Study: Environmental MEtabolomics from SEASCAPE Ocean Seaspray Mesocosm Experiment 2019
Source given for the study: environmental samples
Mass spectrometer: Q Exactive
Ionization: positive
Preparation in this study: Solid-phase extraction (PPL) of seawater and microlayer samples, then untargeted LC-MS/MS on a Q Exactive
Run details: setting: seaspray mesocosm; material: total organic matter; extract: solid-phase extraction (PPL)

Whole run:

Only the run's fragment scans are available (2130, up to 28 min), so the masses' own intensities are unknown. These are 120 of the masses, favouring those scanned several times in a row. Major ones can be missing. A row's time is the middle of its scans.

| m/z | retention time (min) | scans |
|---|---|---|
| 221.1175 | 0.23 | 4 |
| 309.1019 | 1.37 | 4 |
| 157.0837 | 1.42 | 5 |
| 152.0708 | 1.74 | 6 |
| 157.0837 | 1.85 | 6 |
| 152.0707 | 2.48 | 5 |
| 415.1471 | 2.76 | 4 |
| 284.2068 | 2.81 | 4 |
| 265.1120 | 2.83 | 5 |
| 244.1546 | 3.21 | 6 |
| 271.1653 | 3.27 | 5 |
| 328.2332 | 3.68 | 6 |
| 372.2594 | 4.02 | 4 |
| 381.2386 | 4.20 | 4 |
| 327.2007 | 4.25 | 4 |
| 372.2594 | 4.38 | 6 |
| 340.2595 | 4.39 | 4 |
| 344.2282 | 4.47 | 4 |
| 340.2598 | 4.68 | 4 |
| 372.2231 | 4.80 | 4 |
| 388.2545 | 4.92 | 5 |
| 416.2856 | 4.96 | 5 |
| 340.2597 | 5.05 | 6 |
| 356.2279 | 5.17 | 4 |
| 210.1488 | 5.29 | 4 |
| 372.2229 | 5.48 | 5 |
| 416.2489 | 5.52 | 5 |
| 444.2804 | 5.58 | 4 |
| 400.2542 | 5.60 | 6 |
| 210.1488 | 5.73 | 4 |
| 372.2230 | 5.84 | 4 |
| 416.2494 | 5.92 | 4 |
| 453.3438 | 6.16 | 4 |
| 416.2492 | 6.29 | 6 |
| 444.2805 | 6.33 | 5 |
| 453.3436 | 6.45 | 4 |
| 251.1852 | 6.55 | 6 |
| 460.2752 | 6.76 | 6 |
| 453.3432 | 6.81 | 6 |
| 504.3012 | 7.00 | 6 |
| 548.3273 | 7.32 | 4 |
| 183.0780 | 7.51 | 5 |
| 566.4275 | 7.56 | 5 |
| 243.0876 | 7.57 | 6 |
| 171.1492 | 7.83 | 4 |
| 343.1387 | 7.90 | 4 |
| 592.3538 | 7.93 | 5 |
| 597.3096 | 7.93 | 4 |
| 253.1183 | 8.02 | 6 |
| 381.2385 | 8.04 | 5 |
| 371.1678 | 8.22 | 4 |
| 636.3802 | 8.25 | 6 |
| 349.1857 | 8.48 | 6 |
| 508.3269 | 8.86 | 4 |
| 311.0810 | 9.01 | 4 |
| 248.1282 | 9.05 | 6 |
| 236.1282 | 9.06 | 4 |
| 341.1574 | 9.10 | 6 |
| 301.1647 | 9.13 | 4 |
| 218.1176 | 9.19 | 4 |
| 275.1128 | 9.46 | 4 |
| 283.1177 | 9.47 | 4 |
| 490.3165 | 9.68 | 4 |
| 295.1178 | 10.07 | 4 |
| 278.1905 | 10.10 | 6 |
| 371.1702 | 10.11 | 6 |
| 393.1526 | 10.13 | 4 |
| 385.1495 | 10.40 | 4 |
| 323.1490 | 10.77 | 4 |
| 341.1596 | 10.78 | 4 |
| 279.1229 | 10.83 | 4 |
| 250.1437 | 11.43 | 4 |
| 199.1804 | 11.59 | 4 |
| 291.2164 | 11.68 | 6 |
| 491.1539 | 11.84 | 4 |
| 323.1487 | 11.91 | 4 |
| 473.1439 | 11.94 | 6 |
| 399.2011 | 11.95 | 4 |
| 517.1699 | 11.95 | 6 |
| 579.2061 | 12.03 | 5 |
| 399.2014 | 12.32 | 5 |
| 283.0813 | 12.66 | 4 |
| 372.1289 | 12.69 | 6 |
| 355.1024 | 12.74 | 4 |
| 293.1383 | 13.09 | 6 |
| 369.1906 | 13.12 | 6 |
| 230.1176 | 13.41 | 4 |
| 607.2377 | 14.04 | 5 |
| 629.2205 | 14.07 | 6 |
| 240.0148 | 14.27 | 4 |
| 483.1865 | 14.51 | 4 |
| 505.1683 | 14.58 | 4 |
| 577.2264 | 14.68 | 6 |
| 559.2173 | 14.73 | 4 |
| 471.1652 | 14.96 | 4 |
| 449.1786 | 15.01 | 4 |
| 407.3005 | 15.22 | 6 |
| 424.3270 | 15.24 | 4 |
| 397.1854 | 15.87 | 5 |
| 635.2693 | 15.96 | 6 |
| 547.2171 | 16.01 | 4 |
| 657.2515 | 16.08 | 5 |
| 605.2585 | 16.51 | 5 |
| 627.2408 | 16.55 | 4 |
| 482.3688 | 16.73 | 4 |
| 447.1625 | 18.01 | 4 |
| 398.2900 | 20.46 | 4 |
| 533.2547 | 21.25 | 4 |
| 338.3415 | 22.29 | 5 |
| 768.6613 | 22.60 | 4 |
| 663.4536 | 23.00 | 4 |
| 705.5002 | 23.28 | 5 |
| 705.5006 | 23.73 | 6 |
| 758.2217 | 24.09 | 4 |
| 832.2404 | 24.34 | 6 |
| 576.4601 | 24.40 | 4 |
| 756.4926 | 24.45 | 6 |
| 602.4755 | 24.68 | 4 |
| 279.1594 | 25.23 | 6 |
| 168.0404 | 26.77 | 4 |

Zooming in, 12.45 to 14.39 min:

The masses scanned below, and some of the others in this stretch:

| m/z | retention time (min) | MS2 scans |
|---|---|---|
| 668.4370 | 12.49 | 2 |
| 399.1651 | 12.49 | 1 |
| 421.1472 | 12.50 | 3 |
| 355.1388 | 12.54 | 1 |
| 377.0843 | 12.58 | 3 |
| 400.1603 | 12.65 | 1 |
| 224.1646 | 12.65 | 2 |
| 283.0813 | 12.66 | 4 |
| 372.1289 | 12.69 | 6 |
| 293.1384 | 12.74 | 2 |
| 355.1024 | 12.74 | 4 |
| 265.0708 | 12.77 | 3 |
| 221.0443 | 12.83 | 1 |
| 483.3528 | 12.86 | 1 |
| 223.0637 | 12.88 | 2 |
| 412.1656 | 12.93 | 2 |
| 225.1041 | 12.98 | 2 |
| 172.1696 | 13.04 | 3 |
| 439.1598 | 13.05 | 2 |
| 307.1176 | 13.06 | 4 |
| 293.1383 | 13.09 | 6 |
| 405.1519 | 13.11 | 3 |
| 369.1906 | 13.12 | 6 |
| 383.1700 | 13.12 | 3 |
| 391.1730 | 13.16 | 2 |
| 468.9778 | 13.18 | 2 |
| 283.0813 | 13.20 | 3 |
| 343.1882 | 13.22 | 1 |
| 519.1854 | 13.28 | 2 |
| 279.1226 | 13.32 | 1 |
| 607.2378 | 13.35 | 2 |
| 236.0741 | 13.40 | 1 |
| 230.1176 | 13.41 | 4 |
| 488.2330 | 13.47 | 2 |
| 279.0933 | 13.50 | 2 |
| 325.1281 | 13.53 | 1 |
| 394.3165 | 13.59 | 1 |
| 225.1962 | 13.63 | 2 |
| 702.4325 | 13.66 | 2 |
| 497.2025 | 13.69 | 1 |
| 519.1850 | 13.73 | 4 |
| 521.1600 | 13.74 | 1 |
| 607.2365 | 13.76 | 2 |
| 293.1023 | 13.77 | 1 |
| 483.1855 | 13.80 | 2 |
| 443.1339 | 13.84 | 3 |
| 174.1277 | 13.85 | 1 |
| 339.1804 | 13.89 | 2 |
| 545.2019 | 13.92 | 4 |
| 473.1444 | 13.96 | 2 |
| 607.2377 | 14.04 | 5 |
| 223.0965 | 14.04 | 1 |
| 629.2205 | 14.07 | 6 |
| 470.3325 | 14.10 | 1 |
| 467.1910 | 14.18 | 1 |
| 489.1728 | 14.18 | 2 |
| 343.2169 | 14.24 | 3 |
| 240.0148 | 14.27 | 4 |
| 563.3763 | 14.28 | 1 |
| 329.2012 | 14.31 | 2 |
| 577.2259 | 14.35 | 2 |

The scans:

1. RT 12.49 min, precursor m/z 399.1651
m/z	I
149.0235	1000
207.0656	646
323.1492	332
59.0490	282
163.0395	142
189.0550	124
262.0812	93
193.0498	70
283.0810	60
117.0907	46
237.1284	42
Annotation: Ion formula probably C19H27O9+. Estimated probability 0.75.
Peaks: 59.0490 C3H7O+; 117.0907 C6H13O2+; 149.0235 C8H5O3+; 163.0395 C9H7O3+; 189.0550 C11H9O3+; 193.0498 C10H9O4+; 207.0656 C11H11O4+; 283.0810 C13H15O7+; 323.1492 C17H23O6+ loss of C2H4O3

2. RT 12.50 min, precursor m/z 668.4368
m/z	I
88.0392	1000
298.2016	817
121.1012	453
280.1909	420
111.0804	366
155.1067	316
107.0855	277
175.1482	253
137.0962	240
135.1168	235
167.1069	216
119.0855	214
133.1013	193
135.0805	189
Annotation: Ion formula probably C36H62NO10+. Estimated probability 0.85.
Peaks: 88.0392 C3H6NO2+; 107.0855 C8H11+; 111.0804 C7H11O+; 119.0855 C9H11+; 121.1012 C9H13+; 133.1013 C10H13+; 135.0805 C9H11O+; 135.1168 C10H15+; 137.0962 C9H13O+; 155.1067 C9H15O2+; 167.1069 C10H15O2+; 175.1482 C13H19+; 280.1909 C16H26NO3+; 298.2016 C16H28NO4+

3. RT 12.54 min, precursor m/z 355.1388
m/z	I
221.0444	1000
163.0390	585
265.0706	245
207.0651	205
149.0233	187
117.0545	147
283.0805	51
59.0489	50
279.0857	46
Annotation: Ion C17H23O8+, likely [M+H]+ of C17H22O8; structure open. Estimated probability 0.74.
Peaks: 59.0489 C3H7O+; 117.0545 C5H9O3+; 149.0233 C8H5O3+; 163.0390 C9H7O3+; 207.0651 C11H11O4+; 221.0444 C11H9O5+; 265.0706 C13H13O6+ loss of C4H10O2; 279.0857 C14H15O6+ loss of C3H8O2; 283.0805 C13H15O7+ loss of C4H8O

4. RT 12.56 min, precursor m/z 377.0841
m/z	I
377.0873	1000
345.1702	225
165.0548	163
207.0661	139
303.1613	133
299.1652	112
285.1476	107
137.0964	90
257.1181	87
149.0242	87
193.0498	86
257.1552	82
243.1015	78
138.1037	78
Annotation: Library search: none. No formula scored well. Small ions: 137.0964 C9H13O+.

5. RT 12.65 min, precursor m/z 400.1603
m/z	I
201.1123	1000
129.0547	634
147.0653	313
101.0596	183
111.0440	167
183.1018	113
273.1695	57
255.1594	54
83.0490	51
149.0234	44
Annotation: Ion formula probably C18H26NO9+. Estimated probability 0.70.
Peaks: 83.0490 C5H7O+; 101.0596 C5H9O2+; 111.0440 C6H7O2+; 129.0547 C6H9O3+; 147.0653 C6H11O4+; 149.0234 C8H5O3+; 183.1018 C10H15O3+; 201.1123 C10H17O4+; 255.1594 C14H23O4+

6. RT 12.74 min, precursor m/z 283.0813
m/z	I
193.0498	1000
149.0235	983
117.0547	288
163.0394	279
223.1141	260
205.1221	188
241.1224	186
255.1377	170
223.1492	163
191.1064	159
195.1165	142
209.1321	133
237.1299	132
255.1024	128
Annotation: Ion C13H15O7+, likely [M+H]+ of C13H14O7; structure open. Estimated probability 0.87.
Peaks: 117.0547 C5H9O3+; 149.0235 C8H5O3+; 163.0394 C9H7O3+; 193.0498 C10H9O4+ loss of C3H6O3

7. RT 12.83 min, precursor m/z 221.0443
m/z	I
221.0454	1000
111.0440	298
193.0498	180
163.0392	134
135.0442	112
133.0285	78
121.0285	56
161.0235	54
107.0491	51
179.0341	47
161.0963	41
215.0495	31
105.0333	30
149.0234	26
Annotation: The ion is C11H9O5+. Estimated probability 0.99.
Peaks: 105.0333 C7H5O+; 107.0491 C7H7O+; 121.0285 C7H5O2+; 133.0285 C8H5O2+ loss of C3H4O3; 135.0442 C8H7O2+ loss of C3H2O3; 149.0234 C8H5O3+ loss of C3H4O2; 161.0235 C9H5O3+ loss of C2H4O2; 163.0392 C9H7O3+ loss of C2H2O2; 179.0341 C9H7O4+ loss of C2H2O; 193.0498 C10H9O4+ loss of CO; 221.0454 C11H9O5+ precursor

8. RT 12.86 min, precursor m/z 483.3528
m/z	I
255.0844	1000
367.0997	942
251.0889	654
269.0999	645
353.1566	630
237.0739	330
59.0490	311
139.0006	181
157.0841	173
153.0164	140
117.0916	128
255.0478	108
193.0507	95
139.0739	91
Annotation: Ion formula probably C24H51O9+.

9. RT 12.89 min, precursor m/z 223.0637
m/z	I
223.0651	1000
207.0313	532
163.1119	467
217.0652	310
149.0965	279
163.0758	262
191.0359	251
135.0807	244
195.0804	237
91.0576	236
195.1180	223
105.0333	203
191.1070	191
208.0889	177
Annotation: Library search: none. No formula scored well. Small ions: 135.0807 C9H11O+.

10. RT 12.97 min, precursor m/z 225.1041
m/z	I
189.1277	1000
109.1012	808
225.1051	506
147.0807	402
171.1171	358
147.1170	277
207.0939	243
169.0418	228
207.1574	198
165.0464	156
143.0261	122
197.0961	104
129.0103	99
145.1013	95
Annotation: Ion C13H18ClO+, likely [M+H]+ of C13H17ClO; structure open. Estimated probability 0.76.
Peaks: 109.1012 C8H13+; 129.0103 C6H6ClO+ loss of C7H12; 143.0261 C7H8ClO+ loss of C6H10; 145.1013 C11H13+ loss of C2H5ClO; 147.0807 C10H11O+ loss of C3H7Cl; 147.1170 C11H15+ loss of C2H3ClO; 165.0464 C10H10Cl+ loss of C3H8O; 169.0418 C9H10ClO+ loss of C4H8; 171.1171 C13H15+; 189.1277 C13H17O+ loss of HCl; 207.0939 C13H16Cl+ loss of H2O; 225.1051 C13H18ClO+ precursor

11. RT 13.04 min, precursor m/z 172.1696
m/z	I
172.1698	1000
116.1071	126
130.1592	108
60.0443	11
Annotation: Likely N,N-Dibutylacetamide, CCCCN(CCCC)C(C)=O (C10H21NO, [M+H]+). Estimated probability 0.71.
Ranked candidates for C10H21NO [M+H]+: N,N-Dibutylacetamide, CCCCN(CCCC)C(C)=O: 71%; something else: 29%
Peaks: 60.0443 C2H6NO+; 116.1071 C6H14NO+ (*N(CCCC)C(C)=O); 130.1592 C8H20N+ loss of C2H2O; 172.1698 C10H22NO+ precursor

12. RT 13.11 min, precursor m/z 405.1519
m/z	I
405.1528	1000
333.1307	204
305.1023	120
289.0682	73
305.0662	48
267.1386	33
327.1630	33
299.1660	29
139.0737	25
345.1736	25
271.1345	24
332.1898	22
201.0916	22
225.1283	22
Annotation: Ion C19H26NaO8+, likely [M+Na]+ of C19H26O8; structure open. Estimated probability 0.83.
Peaks: 139.0737 C6H12NaO2+; 201.0916 C13H13O2+; 225.1283 C16H17O+; 267.1386 C18H19O2+; 289.0682 C13H14NaO6+; 305.1023 C16H17O6+; 333.1307 C16H22NaO6+ loss of C3H4O2; 405.1528 C19H26NaO8+ precursor

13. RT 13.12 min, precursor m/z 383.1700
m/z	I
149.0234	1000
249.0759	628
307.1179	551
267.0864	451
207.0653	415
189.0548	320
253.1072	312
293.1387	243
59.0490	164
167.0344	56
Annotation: Elutes with scan 12, and the two masses fit one molecule, C19H26O8, as [M+Na]+ there and [M+H]+ here. So this ion is probably C19H27O8+.
Peaks: 59.0490 C3H7O+; 149.0234 C8H5O3+; 167.0344 C8H7O4+; 189.0548 C11H9O3+; 207.0653 C11H11O4+; 249.0759 C13H13O5+; 253.1072 C13H17O5+; 267.0864 C13H15O6+; 293.1387 C16H21O5+ loss of C3H6O3; 307.1179 C16H19O6+ loss of C3H8O2

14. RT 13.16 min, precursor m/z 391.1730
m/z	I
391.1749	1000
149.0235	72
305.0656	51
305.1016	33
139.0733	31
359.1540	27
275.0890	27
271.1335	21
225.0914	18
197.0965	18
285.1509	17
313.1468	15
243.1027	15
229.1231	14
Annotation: Ion formula probably C19H28NaO7+. Estimated probability 0.54.
Peaks: 139.0733 C6H12NaO2+; 149.0235 C8H5O3+; 197.0965 C14H13O+; 229.1231 C15H17O2+; 271.1335 C17H19O3+; 275.0890 C13H16NaO5+; 391.1749 C19H28NaO7+ precursor

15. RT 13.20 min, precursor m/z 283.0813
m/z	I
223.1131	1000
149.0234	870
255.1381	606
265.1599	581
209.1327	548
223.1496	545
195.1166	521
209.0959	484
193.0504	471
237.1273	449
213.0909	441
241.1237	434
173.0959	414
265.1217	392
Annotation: The ion is C13H15O7+. A better scan would help confirm this.

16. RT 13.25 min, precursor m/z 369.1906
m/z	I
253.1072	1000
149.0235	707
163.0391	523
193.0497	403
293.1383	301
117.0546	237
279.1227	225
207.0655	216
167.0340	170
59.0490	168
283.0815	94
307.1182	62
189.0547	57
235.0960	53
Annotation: Ion C19H29O7+, likely [M+H]+ of C19H28O7; structure open. Estimated probability 0.76.
Peaks: 59.0490 C3H7O+; 117.0546 C5H9O3+; 149.0235 C8H5O3+; 163.0391 C9H7O3+; 167.0340 C8H7O4+; 189.0547 C11H9O3+; 193.0497 C10H9O4+; 207.0655 C11H11O4+; 235.0960 C13H15O4+; 253.1072 C13H17O5+; 279.1227 C15H19O5+ loss of C4H10O2; 283.0815 C13H15O7+ loss of C6H14; 293.1383 C16H21O5+ loss of C3H8O2; 307.1182 C16H19O6+

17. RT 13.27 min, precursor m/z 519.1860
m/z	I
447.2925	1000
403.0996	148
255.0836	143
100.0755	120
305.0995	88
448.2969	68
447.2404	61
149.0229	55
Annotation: Ion formula probably C26H31O11+. This ion alone may not settle the call. Much of the strong signal is not assigned to this ion.

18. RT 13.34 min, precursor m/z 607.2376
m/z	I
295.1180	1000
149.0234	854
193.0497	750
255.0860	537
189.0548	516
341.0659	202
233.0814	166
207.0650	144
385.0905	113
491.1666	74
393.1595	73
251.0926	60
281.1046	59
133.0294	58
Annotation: Ion formula probably C28H40NaO13+. A better scan would help confirm this. Estimated probability 0.66.
Peaks: 149.0234 C8H5O3+; 189.0548 C11H9O3+; 193.0497 C10H9O4+; 207.0650 C11H11O4+; 233.0814 C13H13O4+; 255.0860 C12H15O6+; 295.1180 C15H19O6+; 385.0905 C18H18NaO8+; 393.1595 C13H29O13+

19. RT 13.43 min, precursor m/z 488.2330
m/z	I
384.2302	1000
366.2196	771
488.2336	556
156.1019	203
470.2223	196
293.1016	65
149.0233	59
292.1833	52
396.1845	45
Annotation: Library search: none. No formula scored well. Mass differences fit H2O to 470.2223. Small ions: 156.1019 C8H14NO2+.

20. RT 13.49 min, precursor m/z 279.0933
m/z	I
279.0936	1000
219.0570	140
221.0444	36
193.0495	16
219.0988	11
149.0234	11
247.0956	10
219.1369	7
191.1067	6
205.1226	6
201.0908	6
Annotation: The ion is C18H16OP+.

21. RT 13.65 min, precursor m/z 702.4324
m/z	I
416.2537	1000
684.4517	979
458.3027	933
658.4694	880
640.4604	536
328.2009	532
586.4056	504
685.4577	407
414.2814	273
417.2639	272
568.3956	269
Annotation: Ion C38H60N3O9+, likely [M+H]+ of C38H59N3O9; structure open. A better scan would help confirm this. Estimated probability 0.73.
Peaks: 328.2009 C19H26N3O2+; 414.2814 C17H40N3O8+; 416.2537 C23H34N3O4+; 417.2639 C25H37O5+; 458.3027 C28H42O5+•; 568.3956 C30H54N3O7+; 586.4056 C30H56N3O8+

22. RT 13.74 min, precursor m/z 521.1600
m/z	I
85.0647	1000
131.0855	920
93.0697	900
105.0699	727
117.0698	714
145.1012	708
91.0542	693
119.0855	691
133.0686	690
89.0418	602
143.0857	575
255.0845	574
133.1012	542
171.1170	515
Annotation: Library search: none. No formula scored well. Small ions: 171.1170 C13H15+, 145.1012 C11H13+, 143.0857 C11H11+, 133.1012 C10H13+, 131.0855 C10H11+, 119.0855 C9H11+, 117.0698 C9H9+, 105.0699 C8H9+, 93.0697 C7H9+, 91.0542 C7H7+, 85.0647 C5H9O+.

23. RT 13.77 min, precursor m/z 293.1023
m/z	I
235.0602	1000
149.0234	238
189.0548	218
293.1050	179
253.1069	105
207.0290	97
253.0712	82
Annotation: Ion C15H17O6+, likely [M+H]+ of C15H16O6; structure open. Estimated probability 0.72.
Peaks: 149.0234 C8H5O3+; 189.0548 C11H9O3+; 207.0290 C10H7O5+ loss of C5H10O; 235.0602 C12H11O5+ loss of C3H6O; 253.0712 C12H13O6+ loss of C3H4; 293.1050 C15H17O6+ precursor

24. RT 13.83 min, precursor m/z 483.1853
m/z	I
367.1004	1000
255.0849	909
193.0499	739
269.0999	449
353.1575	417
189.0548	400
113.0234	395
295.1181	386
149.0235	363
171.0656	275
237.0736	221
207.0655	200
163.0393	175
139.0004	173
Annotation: Ion formula probably C23H31O11+. This ion alone may not settle the call.

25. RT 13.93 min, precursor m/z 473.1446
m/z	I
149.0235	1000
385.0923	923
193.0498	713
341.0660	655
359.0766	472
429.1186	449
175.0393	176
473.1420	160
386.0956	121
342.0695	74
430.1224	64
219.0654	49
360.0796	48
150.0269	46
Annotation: Tentatively O=C1OCCOCCOC(=O)c2cccc(c2)C(=O)OCCOCCOC(=O)c2cccc1c2 or a related isomer (C24H24O10, [M+H]+). Estimated probability 0.52.
Peaks: 149.0235 C8H5O3+; 175.0393 C10H7O3+; 193.0498 C10H9O4+; 219.0654 C12H11O4+; 341.0660 C18H13O7+; 359.0766 C18H15O8+; 385.0923 C20H17O8+ loss of C4H8O2; 429.1186 C22H21O9+ loss of C2H4O; 473.1420 C24H25O10+ precursor

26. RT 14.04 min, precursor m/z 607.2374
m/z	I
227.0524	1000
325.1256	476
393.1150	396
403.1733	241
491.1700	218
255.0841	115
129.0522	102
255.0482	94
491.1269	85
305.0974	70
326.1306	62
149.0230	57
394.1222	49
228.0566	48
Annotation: Ion formula probably C28H40NaO13+. A better scan would help confirm this. Estimated probability 0.64.
Peaks: 129.0522 C4H10NaO3+; 149.0230 C8H5O3+; 227.0524 C8H12NaO6+; 255.0482 C9H12NaO7+; 255.0841 C10H16NaO6+; 325.1256 C14H22NaO7+; 393.1150 C17H22NaO9+; 403.1733 C20H28NaO7+

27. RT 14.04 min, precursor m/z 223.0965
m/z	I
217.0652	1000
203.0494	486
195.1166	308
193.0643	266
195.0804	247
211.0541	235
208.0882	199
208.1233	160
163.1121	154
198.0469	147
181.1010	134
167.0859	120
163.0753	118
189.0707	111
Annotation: The ion is C12H15O4+. A better scan would help confirm this.

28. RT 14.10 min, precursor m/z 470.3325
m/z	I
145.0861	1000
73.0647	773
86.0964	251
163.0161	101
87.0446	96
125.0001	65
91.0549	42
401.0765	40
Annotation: Ion formula probably C22H48NO9+. Estimated probability 0.90.
Peaks: 73.0647 C4H9O+; 87.0446 C4H7O2+; 91.0549 C7H7+; 145.0861 C7H13O3+

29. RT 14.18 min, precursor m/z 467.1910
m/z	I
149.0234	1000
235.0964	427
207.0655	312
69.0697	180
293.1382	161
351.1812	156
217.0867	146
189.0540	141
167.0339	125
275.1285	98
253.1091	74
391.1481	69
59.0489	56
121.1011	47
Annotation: Ion C23H31O10+, likely [M+H]+ of C23H30O10; structure open. Estimated probability 0.76.
Peaks: 59.0489 C3H7O+; 69.0697 C5H9+; 121.1011 C9H13+; 149.0234 C8H5O3+; 167.0339 C8H7O4+; 189.0540 C11H9O3+; 207.0655 C11H11O4+; 217.0867 C13H13O3+; 235.0964 C13H15O4+; 275.1285 C16H19O4+; 293.1382 C16H21O5+

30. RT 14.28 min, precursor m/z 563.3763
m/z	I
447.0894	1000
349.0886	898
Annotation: The ion is C27H56NaO10+. This ion alone may not settle the call.

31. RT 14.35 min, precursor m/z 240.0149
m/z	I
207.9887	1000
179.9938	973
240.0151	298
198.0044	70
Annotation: Likely methyl 2-(1,3-benzothiazol-2-ylsulfanyl)acetate, COC(=O)CSc1nc2ccccc2s1 (C10H9NO2S2, [M+H]+). Estimated probability 0.80. Class: Benzothiazoles.
Ranked candidates for C10H9NO2S2 [M+H]+: methyl 2-(1,3-benzothiazol-2-ylsulfanyl)acetate, COC(=O)CSc1nc2ccccc2s1: 80%; something else: 20%
Peaks: 179.9938 C8H6NS2+ (*CSc1nc2ccccc2s1); 198.0044 C8H8NOS2+ loss of C2H2O; 207.9887 C9H6NOS2+ loss of CH4O; 240.0151 C10H10NO2S2+ precursor

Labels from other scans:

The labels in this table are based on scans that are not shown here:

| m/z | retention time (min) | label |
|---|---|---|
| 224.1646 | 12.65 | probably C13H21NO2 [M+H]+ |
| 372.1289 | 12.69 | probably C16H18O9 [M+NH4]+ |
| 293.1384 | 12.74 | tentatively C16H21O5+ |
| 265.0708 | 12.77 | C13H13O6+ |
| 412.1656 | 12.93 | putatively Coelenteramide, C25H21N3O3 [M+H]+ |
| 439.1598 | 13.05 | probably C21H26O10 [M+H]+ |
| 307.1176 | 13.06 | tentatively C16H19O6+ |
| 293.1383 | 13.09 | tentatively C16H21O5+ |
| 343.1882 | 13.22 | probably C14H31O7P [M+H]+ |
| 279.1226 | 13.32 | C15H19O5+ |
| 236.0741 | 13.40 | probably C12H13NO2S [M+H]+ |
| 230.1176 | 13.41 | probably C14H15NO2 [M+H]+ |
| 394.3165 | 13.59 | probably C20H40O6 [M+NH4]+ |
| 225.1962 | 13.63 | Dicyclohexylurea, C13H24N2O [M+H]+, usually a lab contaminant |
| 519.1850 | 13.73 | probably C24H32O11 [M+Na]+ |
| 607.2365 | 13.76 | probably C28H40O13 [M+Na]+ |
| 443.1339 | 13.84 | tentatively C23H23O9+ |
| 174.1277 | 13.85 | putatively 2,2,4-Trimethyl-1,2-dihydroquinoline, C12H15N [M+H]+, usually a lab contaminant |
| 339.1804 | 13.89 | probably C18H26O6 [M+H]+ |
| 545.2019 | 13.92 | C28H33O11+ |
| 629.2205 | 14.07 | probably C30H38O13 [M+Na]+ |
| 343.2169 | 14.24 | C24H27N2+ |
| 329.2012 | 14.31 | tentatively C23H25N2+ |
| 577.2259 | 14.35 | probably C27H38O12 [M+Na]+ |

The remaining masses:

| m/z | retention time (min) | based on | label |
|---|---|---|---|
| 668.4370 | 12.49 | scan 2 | tentatively C36H62NO10+ |
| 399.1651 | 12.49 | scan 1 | tentatively C19H27O9+ |
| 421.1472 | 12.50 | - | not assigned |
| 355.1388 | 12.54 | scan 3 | probably C17H22O8 [M+H]+ |
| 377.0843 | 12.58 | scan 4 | not assigned |
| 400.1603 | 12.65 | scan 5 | tentatively C18H26NO9+ |
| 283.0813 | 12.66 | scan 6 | probably C13H14O7 [M+H]+ |
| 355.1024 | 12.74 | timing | probably [M+H]+ of the molecule that gives 372.1289 (C16H18O9) |
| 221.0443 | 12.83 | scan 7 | C11H9O5+ |
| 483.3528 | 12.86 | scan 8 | tentatively C24H51O9+ |
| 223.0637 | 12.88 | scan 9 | not assigned |
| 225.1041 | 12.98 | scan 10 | probably C13H17ClO [M+H]+ |
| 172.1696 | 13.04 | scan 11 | likely N,N-Dibutylacetamide, C10H21NO [M+H]+, usually a lab contaminant |
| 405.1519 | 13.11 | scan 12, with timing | probably [M+Na]+ of the molecule that gives 383.1700 (C19H26O8) |
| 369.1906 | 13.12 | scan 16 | probably C19H28O7 [M+H]+ |
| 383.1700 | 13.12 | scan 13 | probably C19H26O8 [M+H]+ |
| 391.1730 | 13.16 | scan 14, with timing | probably [M+Na]+ of the molecule that gives 369.1906 (C19H28O7) |
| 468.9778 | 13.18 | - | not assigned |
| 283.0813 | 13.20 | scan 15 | probably C13H15O7+ |
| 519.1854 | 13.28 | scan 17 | tentatively C26H31O11+ (the spectrum may be mixed) |
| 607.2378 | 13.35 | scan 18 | tentatively C28H40NaO13+ |
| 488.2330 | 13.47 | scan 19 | not assigned |
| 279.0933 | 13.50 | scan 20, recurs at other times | probably C18H16OP+ (perhaps background, or a peak's tail) |
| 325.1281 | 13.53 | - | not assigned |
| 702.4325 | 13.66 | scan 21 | probably C38H59N3O9 [M+H]+ |
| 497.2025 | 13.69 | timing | probably [M+H]+ of the molecule that gives 519.1850 (C24H32O11) |
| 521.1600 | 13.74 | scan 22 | not assigned |
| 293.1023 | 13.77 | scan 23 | probably C15H16O6 [M+H]+ |
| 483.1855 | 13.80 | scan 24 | tentatively C23H31O11+ |
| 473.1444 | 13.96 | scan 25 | tentatively O=C1OCCOCCOC(=O)c2cccc(c2)C(=O)OCCOCCOC(=O)c2cccc1c2 or an isomer, C24H24O10 [M+H]+, usually a lab contaminant |
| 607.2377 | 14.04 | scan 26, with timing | tentatively C28H40NaO13+, though it may just be [M+H]+ of the molecule that gives 629.2205 (C30H38O13) |
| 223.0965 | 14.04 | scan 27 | probably C12H15O4+ |
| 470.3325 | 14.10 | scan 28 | tentatively C22H48NO9+ |
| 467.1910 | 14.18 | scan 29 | probably C23H30O10 [M+H]+ |
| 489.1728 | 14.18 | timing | probably [M+Na]+ of the molecule that gives 467.1910 (C23H30O10) |
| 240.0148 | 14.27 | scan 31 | likely methyl 2-(1,3-benzothiazol-2-ylsulfanyl)acetate, C10H9NO2S2 [M+H]+, usually a lab contaminant |
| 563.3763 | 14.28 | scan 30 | probably C27H56NaO10+ |

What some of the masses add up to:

- At 12.69 min, 2 masses probably come from one molecule, C16H18O9: 372.1289 [M+NH4]+ and 355.1024 [M+H]+.
- At 13.12 min, 2 masses probably come from one molecule, C19H28O7: 369.1906 [M+H]+ and 391.1730 [M+Na]+.
- At 13.12 min, 2 masses probably come from one molecule, C19H26O8: 383.1700 [M+H]+ and 405.1519 [M+Na]+.
- At 13.73 min, 2 masses probably come from one molecule, C24H32O11: 519.1850 [M+Na]+ and 497.2025 [M+H]+.
- At 14.18 min, 2 masses probably come from one molecule, C23H30O10: 467.1910 [M+H]+ and 489.1728 [M+Na]+.